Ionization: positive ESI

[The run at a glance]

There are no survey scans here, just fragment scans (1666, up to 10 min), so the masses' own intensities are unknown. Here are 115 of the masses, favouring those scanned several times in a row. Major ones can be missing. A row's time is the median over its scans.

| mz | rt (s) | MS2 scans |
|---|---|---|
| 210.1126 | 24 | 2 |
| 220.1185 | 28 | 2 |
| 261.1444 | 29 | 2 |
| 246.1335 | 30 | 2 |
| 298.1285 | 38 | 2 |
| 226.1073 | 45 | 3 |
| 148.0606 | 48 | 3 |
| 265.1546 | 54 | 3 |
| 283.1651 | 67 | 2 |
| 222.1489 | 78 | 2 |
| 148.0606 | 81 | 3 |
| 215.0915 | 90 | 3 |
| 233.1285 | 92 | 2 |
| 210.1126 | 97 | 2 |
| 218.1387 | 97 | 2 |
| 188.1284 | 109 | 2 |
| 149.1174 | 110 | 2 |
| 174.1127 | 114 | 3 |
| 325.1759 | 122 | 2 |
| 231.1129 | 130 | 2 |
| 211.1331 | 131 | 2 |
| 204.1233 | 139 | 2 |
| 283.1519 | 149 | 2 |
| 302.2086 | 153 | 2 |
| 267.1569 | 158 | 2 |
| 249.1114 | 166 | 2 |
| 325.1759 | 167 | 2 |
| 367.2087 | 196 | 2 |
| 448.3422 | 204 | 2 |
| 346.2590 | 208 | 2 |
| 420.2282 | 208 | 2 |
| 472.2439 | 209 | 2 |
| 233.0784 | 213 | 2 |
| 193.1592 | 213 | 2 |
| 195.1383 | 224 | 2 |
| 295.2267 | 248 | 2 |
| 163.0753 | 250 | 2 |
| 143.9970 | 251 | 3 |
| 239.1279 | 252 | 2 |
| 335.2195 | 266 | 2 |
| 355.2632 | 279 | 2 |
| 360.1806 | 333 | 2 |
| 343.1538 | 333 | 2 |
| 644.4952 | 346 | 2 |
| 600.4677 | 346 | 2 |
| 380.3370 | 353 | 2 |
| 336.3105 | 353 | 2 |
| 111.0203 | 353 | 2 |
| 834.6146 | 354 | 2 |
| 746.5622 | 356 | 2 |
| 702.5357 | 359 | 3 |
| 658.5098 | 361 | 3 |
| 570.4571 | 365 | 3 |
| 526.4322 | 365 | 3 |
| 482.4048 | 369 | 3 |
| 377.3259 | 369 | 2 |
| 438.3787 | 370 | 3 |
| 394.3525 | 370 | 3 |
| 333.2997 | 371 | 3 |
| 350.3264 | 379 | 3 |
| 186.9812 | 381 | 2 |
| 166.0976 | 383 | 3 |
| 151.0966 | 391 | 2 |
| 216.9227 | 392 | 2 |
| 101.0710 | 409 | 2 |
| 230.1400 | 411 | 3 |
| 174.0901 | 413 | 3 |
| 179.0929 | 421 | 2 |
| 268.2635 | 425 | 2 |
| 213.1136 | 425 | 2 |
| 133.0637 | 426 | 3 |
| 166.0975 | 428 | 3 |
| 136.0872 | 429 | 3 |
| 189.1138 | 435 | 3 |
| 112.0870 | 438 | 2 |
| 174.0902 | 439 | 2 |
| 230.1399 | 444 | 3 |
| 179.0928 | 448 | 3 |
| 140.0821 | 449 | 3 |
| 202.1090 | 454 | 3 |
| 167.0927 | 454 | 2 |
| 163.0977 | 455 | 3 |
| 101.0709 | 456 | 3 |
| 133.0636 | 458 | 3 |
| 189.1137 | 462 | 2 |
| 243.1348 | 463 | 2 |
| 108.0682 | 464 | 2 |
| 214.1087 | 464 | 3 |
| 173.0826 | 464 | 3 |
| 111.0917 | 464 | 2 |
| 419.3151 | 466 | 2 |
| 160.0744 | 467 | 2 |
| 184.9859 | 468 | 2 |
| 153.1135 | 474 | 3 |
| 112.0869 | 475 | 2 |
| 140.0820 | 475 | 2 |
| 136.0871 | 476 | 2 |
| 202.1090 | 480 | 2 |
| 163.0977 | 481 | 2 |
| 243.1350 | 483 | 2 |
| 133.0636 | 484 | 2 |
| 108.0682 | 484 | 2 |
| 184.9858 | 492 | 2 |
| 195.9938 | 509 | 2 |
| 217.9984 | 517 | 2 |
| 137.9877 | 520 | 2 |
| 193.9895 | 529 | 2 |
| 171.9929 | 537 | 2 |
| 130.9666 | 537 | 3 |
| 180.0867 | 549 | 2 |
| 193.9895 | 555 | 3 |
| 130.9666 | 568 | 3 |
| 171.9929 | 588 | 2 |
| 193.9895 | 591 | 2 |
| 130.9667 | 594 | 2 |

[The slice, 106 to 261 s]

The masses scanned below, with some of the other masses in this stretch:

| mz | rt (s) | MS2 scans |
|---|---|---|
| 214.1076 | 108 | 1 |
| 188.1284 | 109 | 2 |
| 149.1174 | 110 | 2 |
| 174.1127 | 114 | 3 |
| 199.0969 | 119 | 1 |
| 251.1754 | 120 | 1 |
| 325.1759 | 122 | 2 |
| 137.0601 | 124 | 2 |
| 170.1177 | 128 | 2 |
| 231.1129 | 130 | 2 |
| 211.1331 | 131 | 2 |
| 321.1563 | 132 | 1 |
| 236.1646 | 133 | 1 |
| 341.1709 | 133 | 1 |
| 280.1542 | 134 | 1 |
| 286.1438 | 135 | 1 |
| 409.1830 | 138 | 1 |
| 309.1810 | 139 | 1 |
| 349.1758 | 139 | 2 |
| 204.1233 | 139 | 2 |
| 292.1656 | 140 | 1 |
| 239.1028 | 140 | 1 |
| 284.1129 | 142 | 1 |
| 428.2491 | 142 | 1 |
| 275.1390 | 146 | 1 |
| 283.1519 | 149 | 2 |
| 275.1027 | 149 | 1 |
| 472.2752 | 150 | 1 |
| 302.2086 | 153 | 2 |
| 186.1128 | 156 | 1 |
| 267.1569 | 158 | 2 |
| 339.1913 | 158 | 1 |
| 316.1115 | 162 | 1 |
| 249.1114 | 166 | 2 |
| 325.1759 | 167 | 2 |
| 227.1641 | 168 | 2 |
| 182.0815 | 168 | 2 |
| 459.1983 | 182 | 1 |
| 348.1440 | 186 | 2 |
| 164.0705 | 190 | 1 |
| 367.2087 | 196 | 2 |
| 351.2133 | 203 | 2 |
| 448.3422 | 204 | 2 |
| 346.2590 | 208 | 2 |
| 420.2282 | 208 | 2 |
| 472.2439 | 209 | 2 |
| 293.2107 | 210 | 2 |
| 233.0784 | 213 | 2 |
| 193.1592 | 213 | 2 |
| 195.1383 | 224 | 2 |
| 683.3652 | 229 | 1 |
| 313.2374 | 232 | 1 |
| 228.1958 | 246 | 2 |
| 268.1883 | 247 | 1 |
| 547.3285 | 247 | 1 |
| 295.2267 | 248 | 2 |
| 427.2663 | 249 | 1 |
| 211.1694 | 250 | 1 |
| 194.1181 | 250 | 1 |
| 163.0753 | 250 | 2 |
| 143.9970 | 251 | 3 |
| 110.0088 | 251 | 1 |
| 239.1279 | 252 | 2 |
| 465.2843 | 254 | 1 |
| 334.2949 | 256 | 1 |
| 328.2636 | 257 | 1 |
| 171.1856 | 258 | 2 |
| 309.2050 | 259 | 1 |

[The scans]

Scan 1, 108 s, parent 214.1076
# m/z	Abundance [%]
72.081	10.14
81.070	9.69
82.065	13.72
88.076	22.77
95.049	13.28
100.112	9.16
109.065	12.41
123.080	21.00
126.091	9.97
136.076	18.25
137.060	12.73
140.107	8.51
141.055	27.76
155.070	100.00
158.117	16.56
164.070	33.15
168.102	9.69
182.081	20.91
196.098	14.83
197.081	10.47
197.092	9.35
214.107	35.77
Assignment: Ion C10H16NO4+, likely [M+H]+ of C10H15NO4; structure open. (p = 0.76).
Peak assignments: 72.081 C4H10N+ | 81.070 C6H9+ | 82.065 C5H8N+ | 88.076 C4H10NO+ | 95.049 C6H7O+ | 100.112 C6H14N+ | 109.065 C7H9O+ | 123.080 C8H11O+ (C2H5NO3 lost) | 126.091 C7H12NO+ (C3H4O3 lost) | 136.076 C8H10NO+ (C2H6O3 lost) | 137.060 C8H9O2+ (C2H7NO2 lost) | 140.107 C8H14NO+ (C2H2O3 lost) | 141.055 C7H9O3+ (C3H7NO lost) | 155.070 C8H11O3+ (C2H5NO lost) | 158.117 C8H16NO2+ (C2O2 lost) | 164.070 C9H10NO2+ | 168.102 C9H14NO2+ (CH2O2 lost) | 182.081 C9H12NO3+ (CH4O lost) | 196.098 C10H14NO3+ (H2O lost) | 197.081 C10H13O4+ (NH3 lost) | 214.107 C10H16NO4+ precursor

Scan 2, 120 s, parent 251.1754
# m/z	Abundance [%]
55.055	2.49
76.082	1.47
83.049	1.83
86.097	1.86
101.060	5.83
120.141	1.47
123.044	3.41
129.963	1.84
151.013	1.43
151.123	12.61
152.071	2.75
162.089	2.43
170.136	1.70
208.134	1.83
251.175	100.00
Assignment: The ion is C14H23N2O2+. (p = 0.99).
Peak assignments: 55.055 C4H7+ | 83.049 C5H7O+ | 86.097 C5H12N+ | 101.060 C5H9O2+ | 123.044 C7H7O2+ | 151.123 C9H15N2+ | 152.071 C8H10NO2+ (C6H13N lost) | 208.134 C12H18NO2+ (C2H5N lost) | 251.175 C14H23N2O2+ precursor

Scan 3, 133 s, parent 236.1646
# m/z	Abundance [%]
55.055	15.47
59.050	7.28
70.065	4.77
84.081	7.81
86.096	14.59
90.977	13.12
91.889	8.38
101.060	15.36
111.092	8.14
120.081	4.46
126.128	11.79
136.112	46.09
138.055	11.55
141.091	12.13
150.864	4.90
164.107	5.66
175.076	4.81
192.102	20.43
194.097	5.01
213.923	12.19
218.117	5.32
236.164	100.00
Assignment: The ion is C14H22NO2+. (p = 0.97).
Peak assignments: 55.055 C4H7+ | 59.050 C3H7O+ | 70.065 C4H8N+ | 84.081 C5H10N+ | 86.096 C5H12N+ | 101.060 C5H9O2+ | 120.081 C8H10N+ | 126.128 C8H16N+ | 136.112 C9H14N+ | 138.055 C7H8NO2+ (C7H14 lost) | 141.091 C8H13O2+ (C6H9N lost) | 164.107 C10H14NO+ (C4H8O lost) | 192.102 C11H14NO2+ (C3H8 lost) | 236.164 C14H22NO2+ precursor

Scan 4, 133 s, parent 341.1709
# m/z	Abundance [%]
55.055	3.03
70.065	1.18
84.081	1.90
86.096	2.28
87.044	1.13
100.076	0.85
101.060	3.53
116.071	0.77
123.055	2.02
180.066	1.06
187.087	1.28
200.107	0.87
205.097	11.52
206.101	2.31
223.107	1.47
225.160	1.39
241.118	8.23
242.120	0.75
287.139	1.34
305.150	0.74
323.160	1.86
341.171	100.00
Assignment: Ion C16H25N2O6+, likely [M+H]+ of C16H24N2O6; structure open. (p = 0.75).
Peak assignments: 55.055 C4H7+ | 70.065 C4H8N+ | 84.081 C5H10N+ | 86.096 C5H12N+ | 87.044 C4H7O2+ | 100.076 C5H10NO+ | 101.060 C5H9O2+ | 116.071 C5H10NO2+ | 123.055 C6H7N2O+ | 180.066 C9H10NO3+ | 187.087 C11H11N2O+ | 200.107 C13H14NO+ | 205.097 C11H13N2O2+ | 223.107 C11H15N2O3+ | 225.160 C12H21N2O2+ | 241.118 C11H17N2O4+ | 287.139 C16H19N2O3+ (3 H2O lost) | 305.150 C16H21N2O4+ (2 H2O lost) | 323.160 C16H23N2O5+ (H2O lost) | 341.171 C16H25N2O6+ precursor

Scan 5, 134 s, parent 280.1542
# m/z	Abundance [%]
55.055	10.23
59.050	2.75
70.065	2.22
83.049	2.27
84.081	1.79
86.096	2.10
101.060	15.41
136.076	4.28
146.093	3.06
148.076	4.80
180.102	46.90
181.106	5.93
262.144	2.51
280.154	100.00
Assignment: Best ion formula, uncertain: C15H22NO4+. (p = 0.74).
Peak assignments: 55.055 C4H7+ | 59.050 C3H7O+ | 70.065 C4H8N+ | 83.049 C5H7O+ | 86.096 C5H12N+ | 101.060 C5H9O2+ | 136.076 C8H10NO+ | 148.076 C9H10NO+ | 180.102 C10H14NO2+ | 262.144 C15H20NO3+ (H2O lost) | 280.154 C15H22NO4+ precursor

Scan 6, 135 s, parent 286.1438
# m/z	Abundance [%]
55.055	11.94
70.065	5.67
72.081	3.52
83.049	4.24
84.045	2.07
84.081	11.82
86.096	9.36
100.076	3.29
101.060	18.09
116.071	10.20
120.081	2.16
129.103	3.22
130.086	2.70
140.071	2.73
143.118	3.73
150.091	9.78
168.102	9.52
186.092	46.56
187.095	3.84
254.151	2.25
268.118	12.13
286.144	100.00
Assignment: The ion is C17H20NO3+. (p = 1.00).
Peak assignments: 55.055 C4H7+ | 70.065 C4H8N+ | 72.081 C4H10N+ | 83.049 C5H7O+ | 84.045 C4H6NO+ | 84.081 C5H10N+ | 86.096 C5H12N+ | 100.076 C5H10NO+ | 101.060 C5H9O2+ | 116.071 C5H10NO2+ | 120.081 C8H10N+ | 130.086 C6H12NO2+ | 140.071 C7H10NO2+ | 150.091 C9H12NO+ | 168.102 C9H14NO2+ | 186.092 C12H12NO+ | 286.144 C17H20NO3+ precursor

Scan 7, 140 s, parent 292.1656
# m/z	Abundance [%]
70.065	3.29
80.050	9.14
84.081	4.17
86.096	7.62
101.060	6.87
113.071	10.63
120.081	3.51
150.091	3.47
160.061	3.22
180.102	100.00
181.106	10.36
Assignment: Best ion formula, uncertain: C15H22N3O3+. (p = 0.68).
Peak assignments: 80.050 C5H6N+ | 84.081 C5H10N+ | 86.096 C5H12N+ | 101.060 C5H9O2+ | 113.071 C5H9N2O+ | 180.102 C10H14NO2+

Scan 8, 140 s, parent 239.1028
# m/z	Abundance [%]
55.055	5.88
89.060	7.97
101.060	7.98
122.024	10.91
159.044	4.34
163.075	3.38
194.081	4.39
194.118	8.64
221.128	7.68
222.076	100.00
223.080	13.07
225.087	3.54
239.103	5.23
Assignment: The ion is C11H15N2O4+. (p = 0.97).
Peak assignments: 55.055 C4H7+ | 89.060 C4H9O2+ | 101.060 C5H9O2+ | 122.024 C6H4NO2+ | 159.044 C10H7O2+ | 194.081 C10H12NO3+ (CH3NO lost) | 222.076 C11H12NO4+ (NH3 lost) | 239.103 C11H15N2O4+ precursor

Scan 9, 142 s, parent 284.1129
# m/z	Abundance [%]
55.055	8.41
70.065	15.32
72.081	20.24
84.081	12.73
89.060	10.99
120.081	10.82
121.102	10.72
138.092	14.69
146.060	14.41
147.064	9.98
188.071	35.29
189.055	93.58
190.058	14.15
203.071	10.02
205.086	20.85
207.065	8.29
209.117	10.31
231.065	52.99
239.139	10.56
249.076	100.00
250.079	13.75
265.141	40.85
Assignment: The ion is C13H18NO6+. (p = 1.00).
Peak assignments: 55.055 C4H7+ | 89.060 C4H9O2+ | 121.102 C9H13+ | 188.071 C11H10NO2+ | 189.055 C11H9O3+ | 203.071 C12H11O3+ | 205.086 C12H13O3+ (CH5NO3 lost) | 207.065 C11H11O4+ (C2H7NO2 lost) | 209.117 C12H17O3+ (CHNO3 lost) | 231.065 C13H11O4+ (2 H2O + NH3 lost) | 249.076 C13H13O5+ (H2O + NH3 lost)

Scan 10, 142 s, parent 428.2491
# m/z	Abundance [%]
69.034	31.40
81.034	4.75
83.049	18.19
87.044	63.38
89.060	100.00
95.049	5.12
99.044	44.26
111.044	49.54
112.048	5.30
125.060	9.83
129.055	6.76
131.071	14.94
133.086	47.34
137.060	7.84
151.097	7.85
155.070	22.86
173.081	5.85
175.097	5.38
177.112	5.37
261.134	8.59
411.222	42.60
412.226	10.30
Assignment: Ion C18H38NO10+, likely [M+NH4]+ of C18H34O10; structure open. (p = 0.97).
Peak assignments: 69.034 C4H5O+ | 81.034 C5H5O+ | 83.049 C5H7O+ | 87.044 C4H7O2+ | 89.060 C4H9O2+ | 95.049 C6H7O+ | 99.044 C5H7O2+ | 111.044 C6H7O2+ | 125.060 C7H9O2+ | 129.055 C6H9O3+ | 131.071 C6H11O3+ | 133.086 C6H13O3+ | 137.060 C8H9O2+ | 151.097 C6H15O4+ | 155.070 C8H11O3+ | 173.081 C8H13O4+ | 175.097 C8H15O4+ | 177.112 C8H17O4+ | 411.222 C18H35O10+ (NH3 lost)

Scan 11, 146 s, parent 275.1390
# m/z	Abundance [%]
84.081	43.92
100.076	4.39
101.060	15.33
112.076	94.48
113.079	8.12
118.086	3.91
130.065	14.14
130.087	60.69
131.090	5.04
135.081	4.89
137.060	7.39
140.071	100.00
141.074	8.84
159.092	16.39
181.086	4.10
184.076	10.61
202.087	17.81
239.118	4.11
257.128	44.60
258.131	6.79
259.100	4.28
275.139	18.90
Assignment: Ion C15H19N2O3+, likely [M+H]+ of C15H18N2O3; structure open. (p = 0.93).
Structure candidates for C15H18N2O3 [M+H]+, most likely first: O=C(O)CCCCNCC(=O)c1c[nH]c2ccccc12 (in silico), p=10% | something else, p=90%
Peak assignments: 84.081 C5H10N+ | 100.076 C5H10NO+ | 101.060 C5H9O2+ | 112.076 C6H10NO+ | 130.065 C9H8N+ | 130.087 C6H12NO2+ | 135.081 C9H11O+ | 137.060 C8H9O2+ | 140.071 C7H10NO2+ | 159.092 C10H11N2+ | 181.086 C10H13O3+ (C5H6N2 lost) | 184.076 C12H10NO+ (C3H9NO2 lost) | 202.087 C12H12NO2+ (C3H7NO lost) | 239.118 C15H15N2O+ (2 H2O lost) | 257.128 C15H17N2O2+ (H2O lost) | 275.139 C15H19N2O3+ precursor

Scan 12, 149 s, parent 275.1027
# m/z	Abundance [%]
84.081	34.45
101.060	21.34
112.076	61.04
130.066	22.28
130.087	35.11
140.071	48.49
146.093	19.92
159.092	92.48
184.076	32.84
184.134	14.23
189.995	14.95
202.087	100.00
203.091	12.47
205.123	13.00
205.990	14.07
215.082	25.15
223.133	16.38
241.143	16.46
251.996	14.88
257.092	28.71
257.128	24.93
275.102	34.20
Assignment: C14H15N2O4+ fits the precursor's mass; [M+H]+ of C14H14N2O4. Structure not assigned.
Peak assignments: 84.081 C5H10N+ | 101.060 C5H9O2+ | 112.076 C6H10NO+ | 130.066 C9H8N+ | 140.071 C7H10NO2+ | 159.092 C10H11N2+ | 184.076 C12H10NO+ (C2H5NO3 lost) | 202.087 C12H12NO2+ (C2H3NO2 lost) | 215.082 C12H11N2O2+ (C2H4O2 lost) | 257.092 C14H13N2O3+ (H2O lost) | 275.102 C14H15N2O4+ precursor

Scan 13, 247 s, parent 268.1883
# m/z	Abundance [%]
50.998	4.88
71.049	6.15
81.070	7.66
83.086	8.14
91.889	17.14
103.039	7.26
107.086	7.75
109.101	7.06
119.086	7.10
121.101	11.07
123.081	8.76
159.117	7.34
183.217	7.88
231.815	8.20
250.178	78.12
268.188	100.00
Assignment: Losses from the precursor: H2O to 250.178. By mass alone: 103.039 C4H7O3+, 83.086 C6H11+, 71.049 C4H7O+. Tentative formulas, best first: C13H27NNaO3+ 0.32.

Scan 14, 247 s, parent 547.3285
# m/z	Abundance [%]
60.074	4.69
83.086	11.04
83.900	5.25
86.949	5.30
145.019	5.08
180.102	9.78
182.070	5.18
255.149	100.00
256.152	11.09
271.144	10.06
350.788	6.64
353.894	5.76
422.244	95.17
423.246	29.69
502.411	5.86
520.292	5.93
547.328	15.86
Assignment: Ion C32H43N4O4+, likely [M+H]+ of C32H42N4O4; structure open. (p = 0.77).
Peak assignments: 83.086 C6H11+ | 180.102 C10H14NO2+ | 255.149 C16H19N2O+ | 271.144 C16H19N2O2+ | 422.244 C25H32N3O3+ | 547.328 C32H43N4O4+ precursor

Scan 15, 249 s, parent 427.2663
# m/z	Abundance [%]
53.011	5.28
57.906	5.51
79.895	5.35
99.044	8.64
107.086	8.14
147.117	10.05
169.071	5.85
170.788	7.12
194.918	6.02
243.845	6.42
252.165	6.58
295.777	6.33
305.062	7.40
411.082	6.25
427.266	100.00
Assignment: The ion is C21H40NaO7+. This ion alone may not settle the call.

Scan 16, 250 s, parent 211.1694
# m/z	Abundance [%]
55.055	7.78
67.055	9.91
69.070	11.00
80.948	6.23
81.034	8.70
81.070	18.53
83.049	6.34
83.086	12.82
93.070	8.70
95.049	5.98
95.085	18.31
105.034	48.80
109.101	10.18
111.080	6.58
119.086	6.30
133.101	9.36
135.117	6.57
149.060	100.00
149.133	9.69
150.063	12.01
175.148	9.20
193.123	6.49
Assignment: Ion C13H23O2+, likely [M+H]+ of C13H22O2; structure open.

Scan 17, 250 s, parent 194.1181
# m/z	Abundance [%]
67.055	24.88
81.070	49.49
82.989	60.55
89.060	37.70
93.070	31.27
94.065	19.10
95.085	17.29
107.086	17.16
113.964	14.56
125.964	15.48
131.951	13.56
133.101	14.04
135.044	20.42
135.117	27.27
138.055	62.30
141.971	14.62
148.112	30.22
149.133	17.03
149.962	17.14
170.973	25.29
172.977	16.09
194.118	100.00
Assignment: Best ion formula, uncertain: C11H16NO2+. A better scan would help confirm this. (p = 0.80).
Peak assignments: 67.055 C5H7+ | 81.070 C6H9+ | 93.070 C7H9+ | 94.065 C6H8N+ | 95.085 C7H11+ (C4H5NO2 lost) | 107.086 C8H11+ (C3H5NO2 lost) | 133.101 C10H13+ (CH3NO2 lost) | 135.044 C8H7O2+ (C3H9N lost) | 135.117 C10H15+ (CHNO2 lost) | 138.055 C7H8NO2+ (C4H8 lost) | 148.112 C10H14N+ (CH2O2 lost) | 194.118 C11H16NO2+ precursor

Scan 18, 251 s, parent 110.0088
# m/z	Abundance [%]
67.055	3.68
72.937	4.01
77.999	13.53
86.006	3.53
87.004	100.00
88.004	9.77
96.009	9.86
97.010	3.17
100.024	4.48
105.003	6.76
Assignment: Reads as magnesium adduct ion (MgC3H4NO2+). (p = 0.94)

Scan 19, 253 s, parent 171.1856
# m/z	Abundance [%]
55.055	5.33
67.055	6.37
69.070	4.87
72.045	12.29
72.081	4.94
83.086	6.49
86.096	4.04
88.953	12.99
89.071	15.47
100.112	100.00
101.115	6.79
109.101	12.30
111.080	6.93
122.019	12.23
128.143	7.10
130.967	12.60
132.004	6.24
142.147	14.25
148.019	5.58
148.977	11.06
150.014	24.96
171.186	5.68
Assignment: Ion C10H23N2+, likely [M+H]+ of C10H22N2; structure open. (p = 0.84).
Peak assignments: 55.055 C4H7+ | 67.055 C5H7+ | 69.070 C5H9+ | 72.081 C4H10N+ (C6H13N lost) | 83.086 C6H11+ (C4H12N2 lost) | 86.096 C5H12N+ (C5H11N lost) | 100.112 C6H14N+ (C4H9N lost) | 128.143 C8H18N+ (C2H5N lost) | 171.186 C10H23N2+ precursor

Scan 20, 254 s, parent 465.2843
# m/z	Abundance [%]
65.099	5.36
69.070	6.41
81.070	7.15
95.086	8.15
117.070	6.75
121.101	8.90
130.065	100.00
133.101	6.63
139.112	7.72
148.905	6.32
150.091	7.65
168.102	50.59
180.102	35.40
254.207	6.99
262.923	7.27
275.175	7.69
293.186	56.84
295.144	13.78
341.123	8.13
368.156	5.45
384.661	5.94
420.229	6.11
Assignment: By mass alone: 150.091 C9H12NO+, 139.112 C9H15O+, 133.101 C10H13+, 130.065 C9H8N+, 121.101 C9H13+, 117.070 C9H9+, 95.086 C7H11+, 81.070 C6H9+, 69.070 C5H9+. Often a marker: 130.065 (indole methylene); isomers are possible.

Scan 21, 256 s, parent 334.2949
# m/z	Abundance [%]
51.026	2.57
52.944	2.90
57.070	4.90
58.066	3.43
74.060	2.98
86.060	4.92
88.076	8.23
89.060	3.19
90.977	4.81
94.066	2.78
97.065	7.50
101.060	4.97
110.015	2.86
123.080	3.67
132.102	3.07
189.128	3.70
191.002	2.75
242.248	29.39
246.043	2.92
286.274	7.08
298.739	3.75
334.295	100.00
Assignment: Best ion formula, uncertain: C18H40NO4+. (p = 0.76).
Peak assignments: 57.070 C4H9+ | 58.066 C3H8N+ | 74.060 C3H8NO+ | 86.060 C4H8NO+ | 88.076 C4H10NO+ | 94.066 C6H8N+ | 97.065 C6H9O+ | 101.060 C5H9O2+ | 123.080 C8H11O+ | 132.102 C6H14NO2+ | 242.248 C15H32NO+ (C3H8O3 lost) | 286.274 C17H36NO2+ (CH4O2 lost) | 334.295 C18H40NO4+ precursor

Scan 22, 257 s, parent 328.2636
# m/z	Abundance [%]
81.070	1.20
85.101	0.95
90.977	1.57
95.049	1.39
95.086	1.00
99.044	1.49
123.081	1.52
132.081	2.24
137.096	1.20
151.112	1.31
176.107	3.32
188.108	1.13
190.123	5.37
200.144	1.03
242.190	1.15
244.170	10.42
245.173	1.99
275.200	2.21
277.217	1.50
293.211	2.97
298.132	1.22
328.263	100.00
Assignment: Best ion formula, uncertain: C22H34NO+. (p = 0.83).
Structure candidates for C22H33NO [M+H]+, most likely first: CCNC(=O)C=C(C)C=CC=C(C)C=CC1=C(C)CCCC1(C)C, p=14% | 1-(4-hexoxyphenyl)-4-propylcyclohexane-1-carbonitrile, CCCCCCOc1ccc(C2(C#N)CCC(CCC)CC2)cc1, p=5% | CCC=CCC=CCC=CCCCCCCCc1ccc(C=O)[nH]1, p=4% | something else, p=77%
Peak assignments: 81.070 C6H9+ | 85.101 C6H13+ | 95.049 C6H7O+ | 95.086 C7H11+ | 123.081 C8H11O+ | 132.081 C9H10N+ | 137.096 C9H13O+ | 151.112 C10H15O+ | 176.107 C11H14NO+ | 188.108 C12H14NO+ | 190.123 C12H16NO+ | 200.144 C14H18N+ | 242.190 C17H24N+ (C5H10O lost) | 244.170 C16H22NO+ (C6H12 lost) | 328.263 C22H34NO+ precursor

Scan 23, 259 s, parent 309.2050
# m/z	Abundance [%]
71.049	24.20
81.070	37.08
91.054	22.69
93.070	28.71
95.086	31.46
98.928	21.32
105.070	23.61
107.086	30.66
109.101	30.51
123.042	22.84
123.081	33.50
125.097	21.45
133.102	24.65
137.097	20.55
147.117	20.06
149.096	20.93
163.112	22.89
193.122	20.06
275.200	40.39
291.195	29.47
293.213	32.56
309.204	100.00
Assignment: Best ion formula, uncertain: C18H29O4+. (p = 0.78).
Peak assignments: 71.049 C4H7O+ | 81.070 C6H9+ | 91.054 C7H7+ | 93.070 C7H9+ | 95.086 C7H11+ | 105.070 C8H9+ | 107.086 C8H11+ | 109.101 C8H13+ | 123.081 C8H11O+ | 125.097 C8H13O+ | 133.102 C10H13+ | 137.097 C9H13O+ | 147.117 C11H15+ | 149.096 C10H13O+ | 163.112 C11H15O+ | 193.122 C12H17O2+ | 291.195 C18H27O3+ (H2O lost) | 309.204 C18H29O4+ precursor

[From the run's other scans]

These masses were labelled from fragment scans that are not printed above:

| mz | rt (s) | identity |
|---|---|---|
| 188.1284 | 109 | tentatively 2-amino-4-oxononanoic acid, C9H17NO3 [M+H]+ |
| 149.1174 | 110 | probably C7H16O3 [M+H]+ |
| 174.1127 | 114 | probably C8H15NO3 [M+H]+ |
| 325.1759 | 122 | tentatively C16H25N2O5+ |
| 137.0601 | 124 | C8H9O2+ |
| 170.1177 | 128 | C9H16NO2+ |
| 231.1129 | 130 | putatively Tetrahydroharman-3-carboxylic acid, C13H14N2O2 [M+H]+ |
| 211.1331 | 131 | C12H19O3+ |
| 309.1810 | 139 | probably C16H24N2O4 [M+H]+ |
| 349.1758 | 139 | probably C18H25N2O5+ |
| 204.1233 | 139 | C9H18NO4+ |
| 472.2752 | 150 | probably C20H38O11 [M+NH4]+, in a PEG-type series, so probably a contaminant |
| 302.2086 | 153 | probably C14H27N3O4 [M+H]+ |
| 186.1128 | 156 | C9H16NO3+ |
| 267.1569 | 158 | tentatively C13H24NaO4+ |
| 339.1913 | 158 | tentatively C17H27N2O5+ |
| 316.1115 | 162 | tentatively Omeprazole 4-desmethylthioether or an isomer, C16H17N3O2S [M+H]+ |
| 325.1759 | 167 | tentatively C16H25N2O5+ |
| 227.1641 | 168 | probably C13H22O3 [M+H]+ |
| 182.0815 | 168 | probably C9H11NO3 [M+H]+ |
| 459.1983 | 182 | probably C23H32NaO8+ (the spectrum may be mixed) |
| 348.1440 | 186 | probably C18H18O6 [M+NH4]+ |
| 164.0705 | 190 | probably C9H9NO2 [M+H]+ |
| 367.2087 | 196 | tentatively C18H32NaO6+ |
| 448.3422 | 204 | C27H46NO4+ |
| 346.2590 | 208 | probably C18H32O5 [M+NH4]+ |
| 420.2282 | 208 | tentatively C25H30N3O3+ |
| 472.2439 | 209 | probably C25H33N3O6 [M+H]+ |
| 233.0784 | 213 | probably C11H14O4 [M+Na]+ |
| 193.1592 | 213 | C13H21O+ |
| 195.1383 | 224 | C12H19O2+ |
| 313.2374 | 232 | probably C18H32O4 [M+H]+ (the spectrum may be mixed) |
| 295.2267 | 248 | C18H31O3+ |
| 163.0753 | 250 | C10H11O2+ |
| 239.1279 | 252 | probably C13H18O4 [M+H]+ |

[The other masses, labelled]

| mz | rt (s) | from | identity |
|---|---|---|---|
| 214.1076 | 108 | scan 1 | probably C10H15NO4 [M+H]+ |
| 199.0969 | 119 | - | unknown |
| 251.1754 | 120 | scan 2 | C14H23N2O2+ |
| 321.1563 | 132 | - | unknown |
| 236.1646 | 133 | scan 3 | C14H22NO2+ |
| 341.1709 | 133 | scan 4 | probably C16H24N2O6 [M+H]+ |
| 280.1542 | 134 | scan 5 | tentatively C15H22NO4+ |
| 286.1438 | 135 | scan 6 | C17H20NO3+ |
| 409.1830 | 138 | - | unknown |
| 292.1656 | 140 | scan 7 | tentatively C15H22N3O3+ |
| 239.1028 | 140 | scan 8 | C11H15N2O4+ |
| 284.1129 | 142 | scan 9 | C13H18NO6+ |
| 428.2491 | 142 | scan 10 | probably C18H34O10 [M+NH4]+, in a PEG-type series, so probably a contaminant |
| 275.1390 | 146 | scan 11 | probably C15H18N2O3 [M+H]+ |
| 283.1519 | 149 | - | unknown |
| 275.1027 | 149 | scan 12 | probably C14H14N2O4 [M+H]+ |
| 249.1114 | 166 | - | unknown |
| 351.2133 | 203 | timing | probably [M+Na]+ of the molecule that gives 346.2590 (C18H32O5) |
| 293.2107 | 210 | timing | probably [M+H-2H2O]+ of the molecule that gives 346.2590 (C18H32O5) |
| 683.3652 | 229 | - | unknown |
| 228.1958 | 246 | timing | probably [M+NH4]+ of the molecule that gives 211.1694 (C13H22O2) |
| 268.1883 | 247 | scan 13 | unknown |
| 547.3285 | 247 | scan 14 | probably C32H42N4O4 [M+H]+ |
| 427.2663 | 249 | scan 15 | probably C21H40NaO7+ |
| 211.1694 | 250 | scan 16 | probably C13H22O2 [M+H]+ |
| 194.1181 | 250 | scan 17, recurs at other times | tentatively C11H16NO2+ (perhaps background, or a peak's tail) |
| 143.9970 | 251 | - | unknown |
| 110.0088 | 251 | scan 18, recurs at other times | probably a magnesium adduct ion (perhaps background, or a peak's tail) |
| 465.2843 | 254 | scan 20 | unknown |
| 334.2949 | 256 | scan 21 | tentatively C18H40NO4+ |
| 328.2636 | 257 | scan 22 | tentatively C22H34NO+ |
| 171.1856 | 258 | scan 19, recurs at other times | probably C10H22N2 [M+H]+ (perhaps background, or a peak's tail) |
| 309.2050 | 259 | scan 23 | tentatively C18H29O4+ |

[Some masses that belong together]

- At 208 s, 3 masses probably come from one molecule, C18H32O5: 346.2590 [M+NH4]+, 351.2133 [M+Na]+ and 293.2107 [M+H-2H2O]+.
- At 250 s, 2 masses probably come from one molecule, C13H22O2: 211.1694 [M+H]+ and 228.1958 [M+NH4]+.